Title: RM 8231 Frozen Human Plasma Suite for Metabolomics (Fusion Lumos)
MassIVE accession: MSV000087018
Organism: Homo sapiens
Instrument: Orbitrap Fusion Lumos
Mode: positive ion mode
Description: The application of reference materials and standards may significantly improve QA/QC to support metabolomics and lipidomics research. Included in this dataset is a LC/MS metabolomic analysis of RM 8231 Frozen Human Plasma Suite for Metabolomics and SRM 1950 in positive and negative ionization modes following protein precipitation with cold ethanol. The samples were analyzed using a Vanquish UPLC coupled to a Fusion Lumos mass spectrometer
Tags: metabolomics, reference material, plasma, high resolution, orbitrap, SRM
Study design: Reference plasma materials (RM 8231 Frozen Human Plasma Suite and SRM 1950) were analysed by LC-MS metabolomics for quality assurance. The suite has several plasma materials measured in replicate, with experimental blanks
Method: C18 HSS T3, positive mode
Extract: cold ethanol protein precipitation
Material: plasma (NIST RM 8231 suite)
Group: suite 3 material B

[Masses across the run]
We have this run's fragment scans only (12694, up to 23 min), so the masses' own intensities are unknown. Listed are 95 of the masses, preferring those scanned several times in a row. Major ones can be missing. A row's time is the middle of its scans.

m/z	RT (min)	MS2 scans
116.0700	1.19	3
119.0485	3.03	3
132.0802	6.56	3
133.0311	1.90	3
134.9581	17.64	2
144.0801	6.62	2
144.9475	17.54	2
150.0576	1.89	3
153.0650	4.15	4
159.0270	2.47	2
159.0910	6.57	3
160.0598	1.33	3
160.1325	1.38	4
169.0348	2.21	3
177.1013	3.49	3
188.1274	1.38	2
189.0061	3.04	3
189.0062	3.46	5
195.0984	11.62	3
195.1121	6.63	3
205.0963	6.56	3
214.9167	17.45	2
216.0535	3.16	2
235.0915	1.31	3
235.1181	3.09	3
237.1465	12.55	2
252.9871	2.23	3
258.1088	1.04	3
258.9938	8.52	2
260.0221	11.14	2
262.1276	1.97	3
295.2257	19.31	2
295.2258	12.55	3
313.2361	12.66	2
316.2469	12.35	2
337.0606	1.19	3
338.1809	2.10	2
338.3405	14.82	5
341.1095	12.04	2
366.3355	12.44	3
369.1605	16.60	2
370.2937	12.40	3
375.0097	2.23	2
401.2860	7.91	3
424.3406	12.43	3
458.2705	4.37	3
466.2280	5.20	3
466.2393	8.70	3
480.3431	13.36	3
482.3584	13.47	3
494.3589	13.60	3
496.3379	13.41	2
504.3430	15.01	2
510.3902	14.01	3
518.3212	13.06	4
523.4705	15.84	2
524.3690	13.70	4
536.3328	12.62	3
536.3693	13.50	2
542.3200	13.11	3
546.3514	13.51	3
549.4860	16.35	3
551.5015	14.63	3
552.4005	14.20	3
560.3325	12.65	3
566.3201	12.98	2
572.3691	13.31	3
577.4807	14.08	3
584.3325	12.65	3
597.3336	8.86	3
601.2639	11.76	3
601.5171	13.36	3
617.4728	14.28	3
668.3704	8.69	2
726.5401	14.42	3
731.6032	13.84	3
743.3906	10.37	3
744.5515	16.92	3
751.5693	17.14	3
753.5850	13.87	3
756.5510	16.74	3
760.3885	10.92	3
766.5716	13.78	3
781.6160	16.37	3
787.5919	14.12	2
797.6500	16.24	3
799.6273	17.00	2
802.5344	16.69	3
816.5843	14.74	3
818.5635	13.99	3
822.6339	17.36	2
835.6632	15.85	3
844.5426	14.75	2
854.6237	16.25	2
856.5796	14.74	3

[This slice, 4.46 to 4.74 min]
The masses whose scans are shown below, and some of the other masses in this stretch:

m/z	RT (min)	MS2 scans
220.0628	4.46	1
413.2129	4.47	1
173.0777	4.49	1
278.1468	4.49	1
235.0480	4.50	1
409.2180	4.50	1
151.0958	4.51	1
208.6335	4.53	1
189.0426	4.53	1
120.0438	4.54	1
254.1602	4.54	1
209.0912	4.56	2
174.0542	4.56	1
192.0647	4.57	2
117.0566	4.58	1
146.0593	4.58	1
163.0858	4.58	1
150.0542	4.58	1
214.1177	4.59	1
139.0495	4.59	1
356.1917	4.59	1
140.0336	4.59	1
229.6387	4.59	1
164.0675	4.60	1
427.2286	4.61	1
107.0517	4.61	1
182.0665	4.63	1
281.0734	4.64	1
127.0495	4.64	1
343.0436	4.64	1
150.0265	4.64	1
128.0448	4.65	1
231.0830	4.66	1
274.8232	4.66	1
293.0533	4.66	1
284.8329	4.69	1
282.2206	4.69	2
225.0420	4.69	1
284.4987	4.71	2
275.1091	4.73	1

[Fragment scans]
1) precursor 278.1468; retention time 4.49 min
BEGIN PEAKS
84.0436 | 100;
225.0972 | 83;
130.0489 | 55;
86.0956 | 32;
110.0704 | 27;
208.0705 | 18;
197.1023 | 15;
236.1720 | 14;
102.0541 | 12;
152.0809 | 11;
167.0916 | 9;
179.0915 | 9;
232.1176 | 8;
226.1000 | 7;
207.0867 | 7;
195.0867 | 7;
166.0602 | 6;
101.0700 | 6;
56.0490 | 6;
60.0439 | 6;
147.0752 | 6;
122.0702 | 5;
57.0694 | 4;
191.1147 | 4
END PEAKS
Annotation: Small ions: 152.0809 C7H10N3O+, 147.0752 C5H11N2O3+, 130.0489 C5H8NO3+, 122.0702 C6H8N3+, 110.0704 C5H8N3+, 102.0541 C4H8NO2+, 101.0700 C4H9N2O+, 86.0956 C5H12N+, 84.0436 C4H6NO+, 60.0439 C2H6NO+, 56.0490 C3H6N+.

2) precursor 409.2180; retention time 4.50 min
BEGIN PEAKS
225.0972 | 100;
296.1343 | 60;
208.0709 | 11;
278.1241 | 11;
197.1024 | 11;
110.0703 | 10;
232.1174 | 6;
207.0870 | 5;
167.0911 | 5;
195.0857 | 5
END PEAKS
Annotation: Tentative composition C18H29N6O5+. Estimated probability 0.54.
Peaks: 110.0703 C5H8N3+; 195.0857 C8H11N4O2+; 197.1024 C8H13N4O2+; 207.0870 C9H11N4O2+; 208.0709 C9H10N3O3+; 225.0972 C9H13N4O3+; 232.1174 C11H14N5O+; 278.1241 C14H18N2O4+•; 296.1343 C14H20N2O5+•

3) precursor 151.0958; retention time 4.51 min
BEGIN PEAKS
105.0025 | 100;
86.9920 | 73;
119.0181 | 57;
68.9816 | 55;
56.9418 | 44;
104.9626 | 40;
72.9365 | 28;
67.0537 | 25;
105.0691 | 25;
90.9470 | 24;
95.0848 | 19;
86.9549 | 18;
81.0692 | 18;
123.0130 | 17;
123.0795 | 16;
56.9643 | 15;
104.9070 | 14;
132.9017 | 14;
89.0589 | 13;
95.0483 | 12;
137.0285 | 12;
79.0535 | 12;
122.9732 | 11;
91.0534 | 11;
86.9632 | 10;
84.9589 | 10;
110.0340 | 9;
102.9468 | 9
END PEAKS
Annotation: Ion C6H15O4+, likely [M+H]+ of C6H14O4; structure open. Some main peaks are unassigned, so the spectrum may be mixed.

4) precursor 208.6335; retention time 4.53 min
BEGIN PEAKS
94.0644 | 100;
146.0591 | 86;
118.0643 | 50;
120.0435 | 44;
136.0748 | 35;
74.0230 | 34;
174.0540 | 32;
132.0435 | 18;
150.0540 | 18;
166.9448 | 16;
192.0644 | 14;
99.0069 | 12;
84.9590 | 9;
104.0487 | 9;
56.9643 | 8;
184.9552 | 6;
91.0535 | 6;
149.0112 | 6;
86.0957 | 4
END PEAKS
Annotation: Unknown.

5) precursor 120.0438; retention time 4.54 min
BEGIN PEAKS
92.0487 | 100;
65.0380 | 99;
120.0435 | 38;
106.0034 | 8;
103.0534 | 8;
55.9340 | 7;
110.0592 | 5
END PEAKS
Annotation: Likely 2-Aminobenzoic acid, Nc1ccccc1C(=O)O or a close isomer (C7H7NO2, [M+H-H2O]+). Estimated probability 0.74.
Possible structures for C7H7NO2 [M+H-H2O]+ (probability): 2-Aminobenzoic acid, Nc1ccccc1C(=O)O (0.46); not listed (0.54)
Peaks: 65.0380 C5H5+ (C2HNO lost); 92.0487 C6H6N+ (CO lost); 120.0435 C7H6NO+ (precursor)

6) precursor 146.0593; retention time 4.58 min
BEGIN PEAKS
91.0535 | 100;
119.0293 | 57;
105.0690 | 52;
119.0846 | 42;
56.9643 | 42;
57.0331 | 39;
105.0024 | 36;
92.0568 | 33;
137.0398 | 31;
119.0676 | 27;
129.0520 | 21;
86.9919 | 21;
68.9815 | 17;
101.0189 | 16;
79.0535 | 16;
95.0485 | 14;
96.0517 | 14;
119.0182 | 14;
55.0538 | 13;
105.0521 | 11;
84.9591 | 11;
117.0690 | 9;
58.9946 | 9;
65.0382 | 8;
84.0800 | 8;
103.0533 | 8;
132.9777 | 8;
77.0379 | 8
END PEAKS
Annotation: Tentative composition C9H8NO+. May be an in-source fragment. Some main peaks are unassigned, so the spectrum may be mixed.

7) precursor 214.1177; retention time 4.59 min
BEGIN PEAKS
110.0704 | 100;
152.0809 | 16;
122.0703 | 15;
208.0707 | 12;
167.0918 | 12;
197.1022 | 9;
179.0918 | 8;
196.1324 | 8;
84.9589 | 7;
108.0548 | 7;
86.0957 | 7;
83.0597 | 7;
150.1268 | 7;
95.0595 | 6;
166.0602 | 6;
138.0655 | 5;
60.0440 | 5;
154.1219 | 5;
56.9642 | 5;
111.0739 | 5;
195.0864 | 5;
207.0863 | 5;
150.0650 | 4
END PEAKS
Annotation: Tentative composition C9H16N3O3+. Estimated probability 0.69.
Possible structures for C9H15N3O3 [M+H]+ (probability): 2-methoxyethyl (2S)-2-amino-3-(1H-imidazol-5-yl)propanoate, COCCOC(=O)C(N)Cc1cnc[nH]1 (0.13); CC(CO)NC(Cc1cnc[nH]1)C(=O)O (0.07); NC(Cc1cnc[nH]1)C(=O)OCCCO (in silico) (0.07); not listed (0.73)
Peaks: 60.0440 C2H6NO+; 83.0597 C4H7N2+; 86.0957 C5H12N+; 95.0595 C5H7N2+; 108.0548 C5H6N3+; 110.0704 C5H8N3+; 122.0703 C6H8N3+ (C3H8O3 lost); 138.0655 C6H8N3O+ (C3H8O2 lost); 150.0650 C7H8N3O+; 152.0809 C7H10N3O+ (C2H6O2 lost); 166.0602 C7H8N3O2+

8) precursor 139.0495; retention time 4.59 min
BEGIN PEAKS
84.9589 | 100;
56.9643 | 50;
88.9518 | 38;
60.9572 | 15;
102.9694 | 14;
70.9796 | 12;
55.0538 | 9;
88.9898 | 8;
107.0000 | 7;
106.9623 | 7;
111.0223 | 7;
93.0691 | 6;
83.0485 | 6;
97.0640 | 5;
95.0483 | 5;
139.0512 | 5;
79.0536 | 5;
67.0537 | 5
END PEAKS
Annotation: Tentative composition C6H7N2O2+. Some main peaks are unassigned, so the spectrum may be mixed.

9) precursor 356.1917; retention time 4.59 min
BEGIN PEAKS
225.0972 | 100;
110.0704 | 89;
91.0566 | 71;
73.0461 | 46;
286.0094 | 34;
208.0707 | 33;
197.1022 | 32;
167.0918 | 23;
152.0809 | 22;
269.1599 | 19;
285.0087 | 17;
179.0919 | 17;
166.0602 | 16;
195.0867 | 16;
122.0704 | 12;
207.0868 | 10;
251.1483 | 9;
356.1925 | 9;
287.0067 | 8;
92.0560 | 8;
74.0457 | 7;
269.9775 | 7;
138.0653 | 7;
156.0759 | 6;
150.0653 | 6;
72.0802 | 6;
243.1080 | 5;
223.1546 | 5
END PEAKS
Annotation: Tentatively CC(C)CC(NC(=O)C(Cc1cnc[nH]1)NC(=O)C(N)CO)C(=O)O or a related isomer (C15H25N5O5, [M+H]+). Estimated probability 0.52.
Possible structures for C15H25N5O5 [M+H]+ (probability): CC(C)CC(NC(=O)C(Cc1cnc[nH]1)NC(=O)C(N)CO)C(=O)O (0.08); CCC(C)C(NC(=O)C(Cc1cnc[nH]1)NC(=O)C(N)CO)C(=O)O (0.06); not listed (0.86)
Peaks: 72.0802 C4H10N+; 110.0704 C5H8N3+; 122.0704 C6H8N3+; 138.0653 C6H8N3O+; 150.0653 C7H8N3O+; 152.0809 C7H10N3O+; 156.0759 C6H10N3O2+; 166.0602 C7H8N3O2+; 167.0918 C7H11N4O+; 179.0919 C8H11N4O+; 195.0867 C8H11N4O2+; 197.1022 C8H13N4O2+; 207.0868 C9H11N4O2+; 208.0707 C9H10N3O3+; 223.1546 C11H19N4O+; 225.0972 C9H13N4O3+; 251.1483 C12H19N4O2+; 356.1925 C15H26N5O5+ (precursor)

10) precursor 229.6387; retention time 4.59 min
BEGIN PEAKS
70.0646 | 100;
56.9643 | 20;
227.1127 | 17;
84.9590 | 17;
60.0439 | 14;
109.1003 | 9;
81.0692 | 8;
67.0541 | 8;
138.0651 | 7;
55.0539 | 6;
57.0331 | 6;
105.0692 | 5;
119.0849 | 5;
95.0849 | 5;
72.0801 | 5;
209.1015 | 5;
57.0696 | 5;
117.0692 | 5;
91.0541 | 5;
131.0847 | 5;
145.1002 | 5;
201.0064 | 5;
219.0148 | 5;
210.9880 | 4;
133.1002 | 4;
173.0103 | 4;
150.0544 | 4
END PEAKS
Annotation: Not annotated.

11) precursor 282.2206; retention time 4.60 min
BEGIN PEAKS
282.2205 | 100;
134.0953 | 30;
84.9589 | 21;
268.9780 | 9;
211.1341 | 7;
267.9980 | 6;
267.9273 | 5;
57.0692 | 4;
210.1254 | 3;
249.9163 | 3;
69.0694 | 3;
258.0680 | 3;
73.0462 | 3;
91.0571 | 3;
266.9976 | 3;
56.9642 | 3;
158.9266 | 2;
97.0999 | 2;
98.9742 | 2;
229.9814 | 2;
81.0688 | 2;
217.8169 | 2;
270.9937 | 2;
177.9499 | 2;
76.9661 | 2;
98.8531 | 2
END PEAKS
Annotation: Ion formula C20H28N+; adduct and structure open.

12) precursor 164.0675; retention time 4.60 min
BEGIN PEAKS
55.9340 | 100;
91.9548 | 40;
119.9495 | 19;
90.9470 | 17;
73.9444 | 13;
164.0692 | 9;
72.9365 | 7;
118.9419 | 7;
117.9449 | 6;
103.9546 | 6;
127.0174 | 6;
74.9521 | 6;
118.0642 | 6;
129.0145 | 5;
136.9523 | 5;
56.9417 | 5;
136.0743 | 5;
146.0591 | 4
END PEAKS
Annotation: Ion formula C7H11NNaO2+; adduct and structure open. Another ion of the same compound would help confirm this. Some main peaks are unassigned, so the spectrum may be mixed.

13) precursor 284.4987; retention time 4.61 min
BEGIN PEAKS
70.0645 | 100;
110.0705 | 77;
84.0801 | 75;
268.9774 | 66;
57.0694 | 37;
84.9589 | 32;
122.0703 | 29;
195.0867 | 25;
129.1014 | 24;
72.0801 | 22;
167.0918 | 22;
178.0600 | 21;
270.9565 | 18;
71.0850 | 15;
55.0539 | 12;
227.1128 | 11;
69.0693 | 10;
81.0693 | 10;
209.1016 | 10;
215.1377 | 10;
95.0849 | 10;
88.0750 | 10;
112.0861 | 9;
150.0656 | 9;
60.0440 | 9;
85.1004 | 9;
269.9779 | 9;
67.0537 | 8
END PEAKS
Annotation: Small ions: 84.0801 C5H10N+, 81.0693 C6H9+, 72.0801 C4H10N+, 71.0850 C5H11+, 70.0645 C4H8N+, 69.0693 C5H9+, 67.0537 C5H7+, 60.0440 C2H6NO+, 57.0694 C4H9+, 55.0539 C4H7+.

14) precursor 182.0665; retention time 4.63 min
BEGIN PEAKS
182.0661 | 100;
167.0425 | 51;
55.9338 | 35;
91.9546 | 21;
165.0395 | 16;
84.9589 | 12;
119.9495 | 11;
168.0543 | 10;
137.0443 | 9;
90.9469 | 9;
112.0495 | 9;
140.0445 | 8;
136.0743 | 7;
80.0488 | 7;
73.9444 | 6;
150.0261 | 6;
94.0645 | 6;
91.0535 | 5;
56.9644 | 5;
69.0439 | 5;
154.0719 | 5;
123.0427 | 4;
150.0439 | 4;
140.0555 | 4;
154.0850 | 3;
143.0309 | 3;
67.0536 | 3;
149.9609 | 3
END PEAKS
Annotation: Ion C6H8N5O2+, likely [M+H]+ of C6H7N5O2; structure open.

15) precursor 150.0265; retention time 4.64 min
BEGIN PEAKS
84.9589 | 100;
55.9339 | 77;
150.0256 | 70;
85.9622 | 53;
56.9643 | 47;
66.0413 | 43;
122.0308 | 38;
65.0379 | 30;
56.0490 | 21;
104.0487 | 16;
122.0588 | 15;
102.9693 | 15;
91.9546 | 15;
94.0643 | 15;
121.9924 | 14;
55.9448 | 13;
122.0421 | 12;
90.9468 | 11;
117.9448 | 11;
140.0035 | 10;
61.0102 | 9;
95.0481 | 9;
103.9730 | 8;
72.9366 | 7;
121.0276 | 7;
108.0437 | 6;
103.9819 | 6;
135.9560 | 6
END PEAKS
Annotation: Losses from the precursor: CO to 122.0308. Small ions: 95.0481 C6H7O+.

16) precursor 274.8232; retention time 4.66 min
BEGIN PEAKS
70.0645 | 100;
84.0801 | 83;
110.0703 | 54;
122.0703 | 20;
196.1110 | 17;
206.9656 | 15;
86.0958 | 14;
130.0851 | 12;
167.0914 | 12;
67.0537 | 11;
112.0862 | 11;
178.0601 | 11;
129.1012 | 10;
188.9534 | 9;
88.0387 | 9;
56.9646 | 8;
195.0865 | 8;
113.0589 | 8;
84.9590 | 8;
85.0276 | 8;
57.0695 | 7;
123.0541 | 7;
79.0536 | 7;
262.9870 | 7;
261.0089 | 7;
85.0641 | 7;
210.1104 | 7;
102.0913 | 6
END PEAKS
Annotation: Small ions: 70.0645 C4H8N+, 67.0537 C5H7+, 57.0695 C4H9+.

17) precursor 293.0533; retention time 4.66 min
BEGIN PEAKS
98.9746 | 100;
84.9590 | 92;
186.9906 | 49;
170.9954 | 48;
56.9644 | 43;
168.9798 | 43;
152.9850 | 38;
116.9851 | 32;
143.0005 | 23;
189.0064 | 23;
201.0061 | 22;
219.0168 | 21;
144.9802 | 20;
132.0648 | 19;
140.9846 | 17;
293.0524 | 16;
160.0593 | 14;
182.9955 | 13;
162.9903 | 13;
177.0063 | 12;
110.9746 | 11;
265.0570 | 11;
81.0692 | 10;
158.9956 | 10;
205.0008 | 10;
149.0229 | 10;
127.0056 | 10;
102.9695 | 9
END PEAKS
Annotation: Likely calcium adduct ion: CaC9H17O8+. Estimated probability 0.81.

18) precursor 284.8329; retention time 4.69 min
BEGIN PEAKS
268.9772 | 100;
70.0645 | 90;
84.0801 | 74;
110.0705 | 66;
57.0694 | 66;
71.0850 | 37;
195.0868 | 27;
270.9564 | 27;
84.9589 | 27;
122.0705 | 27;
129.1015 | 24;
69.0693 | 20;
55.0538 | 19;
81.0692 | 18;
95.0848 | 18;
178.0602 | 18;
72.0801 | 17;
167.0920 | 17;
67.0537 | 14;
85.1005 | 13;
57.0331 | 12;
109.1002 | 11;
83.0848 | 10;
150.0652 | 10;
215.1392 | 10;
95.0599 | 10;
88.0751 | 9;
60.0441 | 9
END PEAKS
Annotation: Small ions: 84.0801 C5H10N+, 83.0848 C6H11+, 81.0692 C6H9+, 72.0801 C4H10N+, 71.0850 C5H11+, 70.0645 C4H8N+, 69.0693 C5H9+, 67.0537 C5H7+, 60.0441 C2H6NO+, 57.0694 C4H9+, 57.0331 C3H5O+, 55.0538 C4H7+.

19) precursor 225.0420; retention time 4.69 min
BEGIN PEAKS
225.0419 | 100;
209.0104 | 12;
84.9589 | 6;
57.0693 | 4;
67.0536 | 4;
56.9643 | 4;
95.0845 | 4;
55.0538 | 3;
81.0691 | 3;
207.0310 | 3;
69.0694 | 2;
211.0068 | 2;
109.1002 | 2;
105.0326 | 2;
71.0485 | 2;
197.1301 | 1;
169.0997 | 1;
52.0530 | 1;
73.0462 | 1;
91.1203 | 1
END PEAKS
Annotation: Losses from the precursor: H2O to 207.0310. Small ions: 81.0691 C6H9+, 71.0485 C4H7O+, 69.0694 C5H9+, 67.0536 C5H7+, 57.0693 C4H9+, 55.0538 C4H7+.

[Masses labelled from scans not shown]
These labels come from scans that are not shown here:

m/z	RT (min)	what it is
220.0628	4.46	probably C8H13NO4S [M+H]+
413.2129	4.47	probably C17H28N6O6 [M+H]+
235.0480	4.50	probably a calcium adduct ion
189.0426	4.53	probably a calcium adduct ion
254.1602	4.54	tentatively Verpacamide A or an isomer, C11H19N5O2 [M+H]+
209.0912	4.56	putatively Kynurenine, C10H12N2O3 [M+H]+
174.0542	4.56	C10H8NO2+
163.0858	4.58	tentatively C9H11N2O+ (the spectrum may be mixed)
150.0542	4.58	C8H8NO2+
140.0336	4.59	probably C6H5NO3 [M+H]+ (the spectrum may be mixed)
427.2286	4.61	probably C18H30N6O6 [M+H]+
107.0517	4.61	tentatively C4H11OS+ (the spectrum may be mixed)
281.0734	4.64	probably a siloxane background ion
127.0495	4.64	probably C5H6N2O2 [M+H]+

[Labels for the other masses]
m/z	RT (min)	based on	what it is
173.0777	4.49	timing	probably [M+Na]+ of the molecule that gives 151.0958 (C6H14O4)
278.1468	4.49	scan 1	not assigned
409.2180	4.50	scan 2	tentatively C18H29N6O5+
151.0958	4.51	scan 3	probably C6H14O4 [M+H]+ (the spectrum may be mixed)
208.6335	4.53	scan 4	not assigned
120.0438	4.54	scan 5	likely 2-Aminobenzoic acid or an isomer, C7H7NO2 [M+H-H2O]+
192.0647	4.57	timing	probably [M+H-NH3]+ of the molecule that gives 209.0912 (putatively Kynurenine)
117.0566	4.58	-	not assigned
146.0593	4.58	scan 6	tentatively C9H8NO+ (the spectrum may be mixed)
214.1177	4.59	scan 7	tentatively C9H16N3O3+
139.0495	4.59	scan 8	tentatively C6H7N2O2+ (the spectrum may be mixed)
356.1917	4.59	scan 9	tentatively CC(C)CC(NC(=O)C(Cc1cnc[nH]1)NC(=O)C(N)CO)C(=O)O or an isomer, C15H25N5O5 [M+H]+
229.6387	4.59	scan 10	not assigned
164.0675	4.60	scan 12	probably C7H11NNaO2+ (the spectrum may be mixed)
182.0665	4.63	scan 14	probably C6H7N5O2 [M+H]+
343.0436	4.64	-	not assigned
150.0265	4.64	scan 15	not assigned
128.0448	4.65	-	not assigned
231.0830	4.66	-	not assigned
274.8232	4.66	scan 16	not assigned
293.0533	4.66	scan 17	probably a calcium adduct ion
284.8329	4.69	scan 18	not assigned
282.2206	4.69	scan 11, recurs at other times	probably C20H28N+ (perhaps background, or a peak's tail)
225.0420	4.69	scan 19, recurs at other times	not assigned (perhaps background, or a peak's tail)
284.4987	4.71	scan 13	not assigned
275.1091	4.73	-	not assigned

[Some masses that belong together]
- At 4.51 min, 2 masses probably come from one molecule, C6H14O4: 151.0958 [M+H]+ and 173.0777 [M+Na]+.
- At 4.56 min, 2 masses probably come from one molecule, putatively Kynurenine (C10H12N2O3): 209.0912 [M+H]+ and 192.0647 [M+H-NH3]+.